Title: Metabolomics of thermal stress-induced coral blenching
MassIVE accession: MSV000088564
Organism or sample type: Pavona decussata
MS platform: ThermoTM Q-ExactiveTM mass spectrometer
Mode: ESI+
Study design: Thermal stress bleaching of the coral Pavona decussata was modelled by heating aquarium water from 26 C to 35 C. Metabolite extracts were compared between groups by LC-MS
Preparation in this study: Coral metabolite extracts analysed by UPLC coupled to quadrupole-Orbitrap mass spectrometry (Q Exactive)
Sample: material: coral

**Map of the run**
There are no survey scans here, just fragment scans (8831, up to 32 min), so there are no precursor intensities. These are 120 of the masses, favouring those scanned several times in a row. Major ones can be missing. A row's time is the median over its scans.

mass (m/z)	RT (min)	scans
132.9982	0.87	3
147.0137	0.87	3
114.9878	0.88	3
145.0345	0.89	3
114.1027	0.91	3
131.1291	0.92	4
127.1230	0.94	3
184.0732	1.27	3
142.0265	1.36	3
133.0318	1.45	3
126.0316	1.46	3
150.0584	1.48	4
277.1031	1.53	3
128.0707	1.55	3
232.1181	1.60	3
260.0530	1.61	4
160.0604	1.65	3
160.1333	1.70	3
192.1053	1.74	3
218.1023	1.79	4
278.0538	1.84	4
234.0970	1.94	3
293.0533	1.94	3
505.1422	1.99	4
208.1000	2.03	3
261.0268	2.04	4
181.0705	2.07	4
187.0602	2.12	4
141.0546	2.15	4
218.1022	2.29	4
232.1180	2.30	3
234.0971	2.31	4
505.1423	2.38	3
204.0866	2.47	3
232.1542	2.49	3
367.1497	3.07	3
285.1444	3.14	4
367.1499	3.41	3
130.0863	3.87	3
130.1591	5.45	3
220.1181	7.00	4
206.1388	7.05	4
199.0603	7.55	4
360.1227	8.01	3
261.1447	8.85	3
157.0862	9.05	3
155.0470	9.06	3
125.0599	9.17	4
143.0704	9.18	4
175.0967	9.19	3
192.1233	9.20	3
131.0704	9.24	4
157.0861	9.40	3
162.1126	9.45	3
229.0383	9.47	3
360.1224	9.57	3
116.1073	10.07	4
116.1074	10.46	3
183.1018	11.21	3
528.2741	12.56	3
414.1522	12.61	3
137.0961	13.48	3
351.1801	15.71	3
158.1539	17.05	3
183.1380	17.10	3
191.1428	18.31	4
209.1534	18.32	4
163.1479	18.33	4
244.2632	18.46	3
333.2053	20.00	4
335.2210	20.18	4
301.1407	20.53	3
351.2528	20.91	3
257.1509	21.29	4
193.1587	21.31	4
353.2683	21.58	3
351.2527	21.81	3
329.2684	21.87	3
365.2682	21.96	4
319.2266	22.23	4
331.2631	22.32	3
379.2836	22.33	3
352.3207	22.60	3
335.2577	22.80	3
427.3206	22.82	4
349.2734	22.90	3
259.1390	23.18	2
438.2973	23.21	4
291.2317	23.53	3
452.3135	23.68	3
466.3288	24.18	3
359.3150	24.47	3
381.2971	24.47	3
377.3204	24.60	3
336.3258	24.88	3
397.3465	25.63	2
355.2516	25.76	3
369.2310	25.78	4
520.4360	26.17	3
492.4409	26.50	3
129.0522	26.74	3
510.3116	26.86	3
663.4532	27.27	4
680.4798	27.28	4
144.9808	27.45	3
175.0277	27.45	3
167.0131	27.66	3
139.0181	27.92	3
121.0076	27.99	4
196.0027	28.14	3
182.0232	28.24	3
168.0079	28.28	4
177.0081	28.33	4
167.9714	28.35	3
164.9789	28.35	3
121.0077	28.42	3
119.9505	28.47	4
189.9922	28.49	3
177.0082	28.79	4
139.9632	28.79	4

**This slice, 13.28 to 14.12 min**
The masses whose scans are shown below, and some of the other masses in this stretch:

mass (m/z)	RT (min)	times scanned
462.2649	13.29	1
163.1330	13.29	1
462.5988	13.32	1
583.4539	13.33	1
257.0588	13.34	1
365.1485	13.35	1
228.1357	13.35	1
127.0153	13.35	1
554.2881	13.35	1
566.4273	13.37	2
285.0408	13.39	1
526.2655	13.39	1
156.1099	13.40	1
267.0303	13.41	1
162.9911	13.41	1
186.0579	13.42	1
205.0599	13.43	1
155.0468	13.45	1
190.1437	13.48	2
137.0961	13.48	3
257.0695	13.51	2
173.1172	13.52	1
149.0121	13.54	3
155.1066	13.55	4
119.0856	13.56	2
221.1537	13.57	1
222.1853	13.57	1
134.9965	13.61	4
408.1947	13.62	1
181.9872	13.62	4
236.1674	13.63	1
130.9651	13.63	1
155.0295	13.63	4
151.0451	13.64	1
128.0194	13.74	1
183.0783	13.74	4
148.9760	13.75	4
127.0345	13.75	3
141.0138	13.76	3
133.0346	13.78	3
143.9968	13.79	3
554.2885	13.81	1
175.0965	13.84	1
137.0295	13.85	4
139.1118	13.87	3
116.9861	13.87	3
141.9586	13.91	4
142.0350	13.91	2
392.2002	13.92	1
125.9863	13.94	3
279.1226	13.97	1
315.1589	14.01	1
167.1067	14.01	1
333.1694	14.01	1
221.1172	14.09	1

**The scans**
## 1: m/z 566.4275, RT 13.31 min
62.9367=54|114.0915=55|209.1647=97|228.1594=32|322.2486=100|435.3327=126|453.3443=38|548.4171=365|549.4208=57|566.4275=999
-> Ion C30H56N5O5+, likely [M+H]+ of C30H55N5O5; structure open. Estimated probability 0.84.
Structure candidates for C30H55N5O5 [M+H]+, most likely first:
O=C1CCCCCNC(=O)CCCCCNC(=O)CCCCCNC(=O)CCCCCNC(=O)CCCCCN1 0.45
not listed 0.55
Peak formulas, by exact mass:
114.0915 C6H12NO+
209.1647 C12H21N2O+
228.1594 C12H22NO3+
322.2486 C18H32N3O2+
435.3327 C24H43N4O3+
453.3443 C24H45N4O4+
548.4171 C30H54N5O4+ (H2O lost)
566.4275 C30H56N5O5+ (precursor)

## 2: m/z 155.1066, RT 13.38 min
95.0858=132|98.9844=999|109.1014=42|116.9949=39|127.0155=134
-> Ion C9H15O2+, likely [M+H]+ of C9H14O2; structure open. Much of the strong signal is not assigned to this ion.

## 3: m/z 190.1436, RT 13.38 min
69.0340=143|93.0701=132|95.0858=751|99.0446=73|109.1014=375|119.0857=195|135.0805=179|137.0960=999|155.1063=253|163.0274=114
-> Ion C9H20NO3+, likely [M+NH4]+ of C9H16O3; structure open. Estimated probability 0.95.
Peak formulas, by exact mass:
69.0340 C4H5O+
93.0701 C7H9+
95.0858 C7H11+
99.0446 C5H7O2+
109.1014 C8H13+
119.0857 C9H11+
137.0960 C9H13O+ (2 H2O + NH3 lost)
155.1063 C9H15O2+ (H2O + NH3 lost)

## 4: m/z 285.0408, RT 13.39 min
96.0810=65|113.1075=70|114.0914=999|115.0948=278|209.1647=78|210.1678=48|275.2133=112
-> Unassigned.

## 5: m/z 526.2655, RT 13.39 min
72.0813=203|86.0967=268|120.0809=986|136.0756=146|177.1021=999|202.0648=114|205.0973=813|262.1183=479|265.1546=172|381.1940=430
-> Ion C27H36N5O6+, likely [M+H]+ of C27H35N5O6; structure open. Estimated probability 0.94. Likely class: Polypeptides.
Structure candidates for C27H35N5O6 [M+H]+, most likely first:
CC(C)C(NC(=O)C(Cc1ccccc1)NC(=O)CNC(=O)C(Cc1ccccc1)NC(=O)CN)C(=O)O (in silico) 0.18
not listed 0.82
Peak formulas, by exact mass:
72.0813 C4H10N+
86.0967 C5H12N+
120.0809 C8H10N+
136.0756 C8H10NO+
177.1021 C10H13N2O+
202.0648 C15H8N+
205.0973 C11H13N2O2+
262.1183 C13H16N3O3+
265.1546 C14H21N2O3+

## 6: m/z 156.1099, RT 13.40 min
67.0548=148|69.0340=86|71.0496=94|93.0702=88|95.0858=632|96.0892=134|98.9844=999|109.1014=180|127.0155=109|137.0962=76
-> Ion formula C9H15O2+; adduct and structure open. The selected precursor is its M+1 isotope peak.

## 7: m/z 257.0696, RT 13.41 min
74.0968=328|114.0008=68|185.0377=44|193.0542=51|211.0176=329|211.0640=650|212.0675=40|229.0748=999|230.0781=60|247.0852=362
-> Losses from the precursor: CO to 229.0748, CH2O2 to 211.0640.

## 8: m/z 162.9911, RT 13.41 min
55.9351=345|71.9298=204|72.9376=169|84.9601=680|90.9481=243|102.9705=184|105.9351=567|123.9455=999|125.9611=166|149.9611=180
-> Reads as inorganic or metal-containing ion. Estimated probability 0.80.

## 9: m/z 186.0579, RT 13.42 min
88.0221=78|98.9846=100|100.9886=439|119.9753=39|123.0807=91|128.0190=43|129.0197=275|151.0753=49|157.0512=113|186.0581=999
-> Low-mass fragments fit 123.0807 C8H11O+.

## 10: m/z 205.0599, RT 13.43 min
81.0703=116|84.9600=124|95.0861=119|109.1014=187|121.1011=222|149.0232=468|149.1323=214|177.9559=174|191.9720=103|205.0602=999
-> Ion formula C6H15NaO4P+; adduct and structure open. Another ion of the same compound would help confirm this. Much of the strong signal is not assigned to this ion.

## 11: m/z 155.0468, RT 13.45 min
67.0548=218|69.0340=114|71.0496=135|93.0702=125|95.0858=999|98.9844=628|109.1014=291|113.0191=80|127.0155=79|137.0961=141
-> Ion formula C4H12O4P+; adduct and structure open. A better scan would help confirm this. Much of the strong signal is not assigned to this ion.

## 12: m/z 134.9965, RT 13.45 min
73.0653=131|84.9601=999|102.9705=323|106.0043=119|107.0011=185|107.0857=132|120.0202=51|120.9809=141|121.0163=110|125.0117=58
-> Reads as metal adduct ion. Estimated probability 0.83.

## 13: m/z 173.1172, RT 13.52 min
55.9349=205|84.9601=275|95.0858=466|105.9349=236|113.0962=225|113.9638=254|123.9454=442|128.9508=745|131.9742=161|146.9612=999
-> Ion C9H17O3+, likely [M+H]+ of C9H16O3; structure open. Much of the strong signal is not assigned to this ion.

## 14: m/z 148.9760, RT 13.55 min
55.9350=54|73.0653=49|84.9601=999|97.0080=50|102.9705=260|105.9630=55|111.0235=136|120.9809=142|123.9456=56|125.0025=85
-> Losses from the precursor: CO to 120.9809, CH2O2 to 102.9705, CH2O2 + H2O to 84.9601.

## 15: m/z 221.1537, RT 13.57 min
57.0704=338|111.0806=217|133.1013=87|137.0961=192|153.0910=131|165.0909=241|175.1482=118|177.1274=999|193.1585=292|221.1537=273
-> Ion formula C14H21O2+; adduct and structure open. Estimated probability 1.00.
Peak formulas, by exact mass:
57.0704 C4H9+
111.0806 C7H11O+
133.1013 C10H13+ (C4H8O2 lost)
137.0961 C9H13O+ (C5H8O lost)
153.0910 C9H13O2+ (C5H8 lost)
165.0909 C10H13O2+ (C4H8 lost)
175.1482 C13H19+ (CH2O2 lost)
177.1274 C12H17O+ (C2H4O lost)
193.1585 C13H21O+ (CO lost)
221.1537 C14H21O2+ (precursor)

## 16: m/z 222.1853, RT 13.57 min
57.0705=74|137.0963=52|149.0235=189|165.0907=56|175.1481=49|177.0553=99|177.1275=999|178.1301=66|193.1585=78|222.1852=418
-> Ion formula C14H24NO+; adduct and structure open. Estimated probability 0.96.
Peak formulas, by exact mass:
57.0705 C4H9+
137.0963 C9H13O+ (C5H11N lost)
175.1481 C13H19+ (CH5NO lost)
177.1275 C12H17O+ (C2H7N lost)
193.1585 C13H21O+ (CH3N lost)
222.1852 C14H24NO+ (precursor)

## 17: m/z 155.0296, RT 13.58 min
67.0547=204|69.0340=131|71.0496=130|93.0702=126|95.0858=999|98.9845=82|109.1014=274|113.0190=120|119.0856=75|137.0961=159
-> Losses from the precursor: C2H2O to 113.0190. Low-mass fragments fit 69.0340 C4H5O+, 67.0547 C5H7+.

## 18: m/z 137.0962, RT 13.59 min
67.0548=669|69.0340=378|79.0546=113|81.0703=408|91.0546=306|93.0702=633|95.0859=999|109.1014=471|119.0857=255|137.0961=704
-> This mass peaks at the same time as that of scan 3, and the two masses fit one molecule, C9H16O3, as [M+NH4]+ there and [M+H-2H2O]+ here. That would make the ion C9H13O+.
Peak formulas, by exact mass:
67.0548 C5H7+ (C4H6O lost)
69.0340 C4H5O+ (C5H8 lost)
79.0546 C6H7+ (C3H6O lost)
81.0703 C6H9+ (C3H4O lost)
91.0546 C7H7+ (C2H6O lost)
93.0702 C7H9+ (C2H4O lost)
95.0859 C7H11+ (C2H2O lost)
109.1014 C8H13+ (CO lost)
119.0857 C9H11+ (H2O lost)
137.0961 C9H13O+ (precursor)

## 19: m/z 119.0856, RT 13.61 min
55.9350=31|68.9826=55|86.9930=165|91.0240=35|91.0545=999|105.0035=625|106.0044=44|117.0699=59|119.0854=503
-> Ion formula C9H11+; adduct and structure open. Another ion of the same compound would help confirm this. Estimated probability 0.98.
Peak formulas, by exact mass:
91.0545 C7H7+ (C2H4 lost)
119.0854 C9H11+ (precursor)

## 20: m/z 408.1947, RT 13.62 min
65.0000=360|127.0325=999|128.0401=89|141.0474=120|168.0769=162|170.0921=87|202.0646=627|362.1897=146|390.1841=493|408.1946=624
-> Losses from the precursor: H2O to 390.1841, CH2O2 to 362.1897. Ranked ion formulas (unconfirmed): C20H30N3O4S+, score 0.81. Top candidate: [M+H]+ of C20H29N3O4S. Under C20H30N3O4S+: assigned product ions: 390.1841 C20H28N3O3S+, 362.1897 C19H28N3O2S+, 170.0921 C7H12N3O2+, 168.0769 C7H10N3O2+, 141.0474 C6H9N2S+, 127.0325 C5H7N2S+.

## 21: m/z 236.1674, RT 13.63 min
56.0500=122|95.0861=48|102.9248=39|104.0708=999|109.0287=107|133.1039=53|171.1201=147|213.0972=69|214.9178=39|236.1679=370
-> Ranked ion formulas (unconfirmed): C11H26NO2S+, score 0.55. Top candidate: [M+H]+ of C11H25NO2S. Under C11H26NO2S+: peaks explained: 171.1201 C10H19S+, 133.1039 C7H17S+, 104.0708 C4H10NO2+, 95.0861 C7H11+, 56.0500 C3H6N+.

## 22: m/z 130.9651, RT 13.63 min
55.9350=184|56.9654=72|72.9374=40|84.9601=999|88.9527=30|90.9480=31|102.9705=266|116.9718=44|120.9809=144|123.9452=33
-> Reads as inorganic or metal-containing ion. Estimated probability 0.80.

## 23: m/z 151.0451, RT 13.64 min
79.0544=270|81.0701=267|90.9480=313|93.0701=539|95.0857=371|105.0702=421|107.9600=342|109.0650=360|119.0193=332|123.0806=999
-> Losses from the precursor: CH4O to 119.0193. Low-mass fragments fit 105.0702 C8H9+, 79.0544 C6H7+.

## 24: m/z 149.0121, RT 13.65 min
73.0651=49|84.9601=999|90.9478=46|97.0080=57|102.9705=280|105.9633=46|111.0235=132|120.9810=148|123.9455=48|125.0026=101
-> Likely calcium adduct ion: CaC3H9O4+. Estimated probability 0.72.

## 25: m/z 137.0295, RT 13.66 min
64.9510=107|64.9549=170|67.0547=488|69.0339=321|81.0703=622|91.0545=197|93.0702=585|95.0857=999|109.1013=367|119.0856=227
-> Low-mass fragments fit 91.0545 C7H7+. Commonly read as 91.0545 (benzyl or tropylium), though other structures fit.

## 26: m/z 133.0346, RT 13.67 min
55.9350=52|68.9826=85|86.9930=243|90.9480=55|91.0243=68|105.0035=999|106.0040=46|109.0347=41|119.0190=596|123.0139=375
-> Likely magnesium adduct ion: MgC3H9O4+. Estimated probability 0.97.

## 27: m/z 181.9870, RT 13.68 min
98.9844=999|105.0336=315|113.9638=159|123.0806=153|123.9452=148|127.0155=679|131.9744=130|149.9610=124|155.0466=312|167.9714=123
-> Reads as inorganic or metal-containing ion. Estimated probability 0.80.

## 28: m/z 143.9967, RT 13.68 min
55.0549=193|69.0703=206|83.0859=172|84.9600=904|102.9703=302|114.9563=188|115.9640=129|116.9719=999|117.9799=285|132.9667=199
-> Reads as inorganic or metal-containing ion. Estimated probability 0.80.

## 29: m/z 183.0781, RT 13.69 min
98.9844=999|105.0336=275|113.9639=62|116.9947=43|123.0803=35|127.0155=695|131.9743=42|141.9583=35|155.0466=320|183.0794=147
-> Triethyl phosphate, CCOP(=O)(OCC)OCC; C6H15O4P, [M+H]+. No standard was run. Estimated probability 0.91. Likely class: Organic phosphoric acids and derivatives. A better scan would help confirm this.
Structure candidates for C6H15O4P [M+H]+, most likely first:
Triethyl phosphate, CCOP(=O)(OCC)OCC 0.91
not listed 0.09
Peak formulas, by exact mass:
98.9844 H4O4P+ (C6H12 lost)
127.0155 C2H8O4P+ (C4H8 lost)
155.0466 C4H12O4P+ (C2H4 lost)
183.0794 C6H16O4P+ (precursor)

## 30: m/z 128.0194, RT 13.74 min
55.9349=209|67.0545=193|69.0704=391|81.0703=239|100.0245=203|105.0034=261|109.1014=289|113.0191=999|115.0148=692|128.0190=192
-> Losses from the precursor: CO to 100.0245.

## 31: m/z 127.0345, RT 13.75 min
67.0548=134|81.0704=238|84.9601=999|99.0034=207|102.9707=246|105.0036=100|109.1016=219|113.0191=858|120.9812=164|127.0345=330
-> Losses from the precursor: C2H4 to 99.0034. Low-mass fragments fit 67.0548 C5H7+.

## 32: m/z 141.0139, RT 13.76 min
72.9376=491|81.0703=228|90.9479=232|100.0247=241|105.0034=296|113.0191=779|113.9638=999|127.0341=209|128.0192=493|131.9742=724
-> Reads as inorganic or metal-containing ion. Estimated probability 0.80.

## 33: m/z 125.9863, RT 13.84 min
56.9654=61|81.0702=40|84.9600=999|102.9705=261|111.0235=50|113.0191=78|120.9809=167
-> Likely calcium adduct ion: CaC3H4NO2+. Estimated probability 0.65.

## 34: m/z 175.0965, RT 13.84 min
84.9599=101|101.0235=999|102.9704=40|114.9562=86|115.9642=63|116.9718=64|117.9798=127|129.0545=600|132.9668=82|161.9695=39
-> Tentatively Diethyl succinate, CCOC(=O)CCC(=O)OCC (C8H14O4, [M+H]+). Estimated probability 0.61.
Structure candidates for C8H14O4 [M+H]+, most likely first:
Diethyl succinate, CCOC(=O)CCC(=O)OCC 0.61
not listed 0.39
Peak formulas, by exact mass:
101.0235 C4H5O3+ (C4H10O lost)
129.0545 C6H9O3+ (C2H6O lost)

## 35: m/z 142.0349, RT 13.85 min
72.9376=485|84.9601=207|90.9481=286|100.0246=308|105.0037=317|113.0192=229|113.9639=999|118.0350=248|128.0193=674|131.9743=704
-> Losses from the precursor: C2H2O to 100.0246.

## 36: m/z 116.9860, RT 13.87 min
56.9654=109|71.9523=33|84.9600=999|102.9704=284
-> Reads as inorganic or metal-containing ion. Estimated probability 0.80.

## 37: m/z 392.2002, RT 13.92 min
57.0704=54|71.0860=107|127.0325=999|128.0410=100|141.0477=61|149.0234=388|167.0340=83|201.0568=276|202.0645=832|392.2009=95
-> Tentative composition C20H30N3O3S+. The call may need more than this one scan. Estimated probability 0.58.
Structure candidates for C20H29N3O3S [M+H]+, most likely first:
CCC(=O)NCCCCCNS(=O)(=O)c1cccc2c(N(C)C)cccc12 (in silico) 0.11
not listed 0.89
Peak formulas, by exact mass:
57.0704 C4H9+
71.0860 C5H11+
127.0325 C5H7N2S+
141.0477 C6H9N2S+
149.0234 C8H5O3+
202.0645 C7H12N3O2S+
392.2009 C20H30N3O3S+ (precursor)

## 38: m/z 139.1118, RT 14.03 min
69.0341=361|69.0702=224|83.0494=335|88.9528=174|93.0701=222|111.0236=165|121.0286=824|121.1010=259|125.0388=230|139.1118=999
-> Ion formula C9H15O+; adduct and structure open. Estimated probability 1.00.
Peak formulas, by exact mass:
69.0341 C4H5O+ (C5H10 lost)
69.0702 C5H9+ (C4H6O lost)
83.0494 C5H7O+ (C4H8 lost)
93.0701 C7H9+ (C2H6O lost)
121.1010 C9H13+ (H2O lost)
139.1118 C9H15O+ (precursor)

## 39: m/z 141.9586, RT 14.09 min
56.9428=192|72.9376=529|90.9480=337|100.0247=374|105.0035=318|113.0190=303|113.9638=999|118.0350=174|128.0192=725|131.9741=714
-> Likely iron adduct ion: FeC3H4NO2+. Estimated probability 0.93.

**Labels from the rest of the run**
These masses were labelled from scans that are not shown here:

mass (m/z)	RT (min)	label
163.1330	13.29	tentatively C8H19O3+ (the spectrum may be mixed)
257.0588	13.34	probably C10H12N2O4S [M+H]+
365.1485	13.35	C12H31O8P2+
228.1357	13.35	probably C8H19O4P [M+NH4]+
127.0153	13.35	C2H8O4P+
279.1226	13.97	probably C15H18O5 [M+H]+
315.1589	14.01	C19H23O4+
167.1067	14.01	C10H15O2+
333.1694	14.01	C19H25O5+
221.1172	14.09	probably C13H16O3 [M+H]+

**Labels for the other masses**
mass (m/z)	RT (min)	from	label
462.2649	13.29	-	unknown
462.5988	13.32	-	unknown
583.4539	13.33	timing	probably [M+NH4]+ of the molecule that gives 566.4273 (C30H55N5O5)
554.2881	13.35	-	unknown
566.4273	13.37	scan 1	probably C30H55N5O5 [M+H]+
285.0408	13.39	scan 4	unknown
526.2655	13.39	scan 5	probably C27H35N5O6 [M+H]+
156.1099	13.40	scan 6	perhaps an isotope peak of C9H15O2+
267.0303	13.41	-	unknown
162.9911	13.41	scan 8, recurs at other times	probably an inorganic or metal-containing ion (perhaps background, or a peak's tail)
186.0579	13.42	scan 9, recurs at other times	unknown (perhaps background, or a peak's tail)
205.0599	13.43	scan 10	probably C6H15NaO4P+ (the spectrum may be mixed)
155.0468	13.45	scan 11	probably C4H12O4P+ (the spectrum may be mixed)
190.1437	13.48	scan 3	probably C9H16O3 [M+NH4]+
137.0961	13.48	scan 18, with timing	probably [M+H-2H2O]+ of the molecule that gives 173.1172 (C9H16O3)
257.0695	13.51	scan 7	unknown
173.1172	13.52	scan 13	probably C9H16O3 [M+H]+ (the spectrum may be mixed)
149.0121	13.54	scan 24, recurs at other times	probably a calcium adduct ion (perhaps background, or a peak's tail)
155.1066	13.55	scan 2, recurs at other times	probably C9H14O2 [M+H]+ (the spectrum may be mixed) (perhaps background, or a peak's tail)
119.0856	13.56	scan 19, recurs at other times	probably C9H11+ (perhaps background, or a peak's tail)
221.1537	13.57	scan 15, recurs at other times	C14H21O2+ (perhaps background, or a peak's tail)
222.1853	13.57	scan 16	C14H24NO+
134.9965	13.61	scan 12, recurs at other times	probably a metal adduct ion (perhaps background, or a peak's tail)
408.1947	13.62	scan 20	unknown
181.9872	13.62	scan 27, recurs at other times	probably an inorganic or metal-containing ion (perhaps background, or a peak's tail)
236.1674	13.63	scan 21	unknown
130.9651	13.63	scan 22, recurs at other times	probably an inorganic or metal-containing ion (perhaps background, or a peak's tail)
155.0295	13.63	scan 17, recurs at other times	unknown (perhaps background, or a peak's tail)
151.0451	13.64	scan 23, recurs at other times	unknown (perhaps background, or a peak's tail)
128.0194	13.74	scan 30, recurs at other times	unknown (perhaps background, or a peak's tail)
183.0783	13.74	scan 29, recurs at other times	likely Triethyl phosphate, C6H15O4P [M+H]+, usually a lab contaminant (perhaps background, or a peak's tail)
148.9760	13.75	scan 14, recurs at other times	unknown (perhaps background, or a peak's tail)
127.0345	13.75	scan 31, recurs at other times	unknown (perhaps background, or a peak's tail)
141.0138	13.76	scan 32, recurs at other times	probably an inorganic or metal-containing ion (perhaps background, or a peak's tail)
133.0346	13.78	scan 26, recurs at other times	probably a magnesium adduct ion (perhaps background, or a peak's tail)
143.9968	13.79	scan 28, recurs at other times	probably an inorganic or metal-containing ion (perhaps background, or a peak's tail)
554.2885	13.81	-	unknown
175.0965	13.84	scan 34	tentatively Diethyl succinate, C8H14O4 [M+H]+
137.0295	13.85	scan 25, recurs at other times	unknown (perhaps background, or a peak's tail)
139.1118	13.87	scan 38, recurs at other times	C9H15O+ (perhaps background, or a peak's tail)
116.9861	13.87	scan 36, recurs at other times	probably an inorganic or metal-containing ion (perhaps background, or a peak's tail)
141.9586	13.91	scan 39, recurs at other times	probably an iron adduct ion (perhaps background, or a peak's tail)
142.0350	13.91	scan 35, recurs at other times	unknown (perhaps background, or a peak's tail)
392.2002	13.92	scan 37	tentatively C20H30N3O3S+
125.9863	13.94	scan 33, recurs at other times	probably a calcium adduct ion (perhaps background, or a peak's tail)

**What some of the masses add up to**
- At 13.37 min, 2 masses probably come from one molecule, C30H55N5O5: 566.4273 [M+H]+ and 583.4539 [M+NH4]+.
- At 13.52 min, 2 masses probably come from one molecule, C9H16O3: 173.1172 [M+H]+ and 137.0961 [M+H-2H2O]+.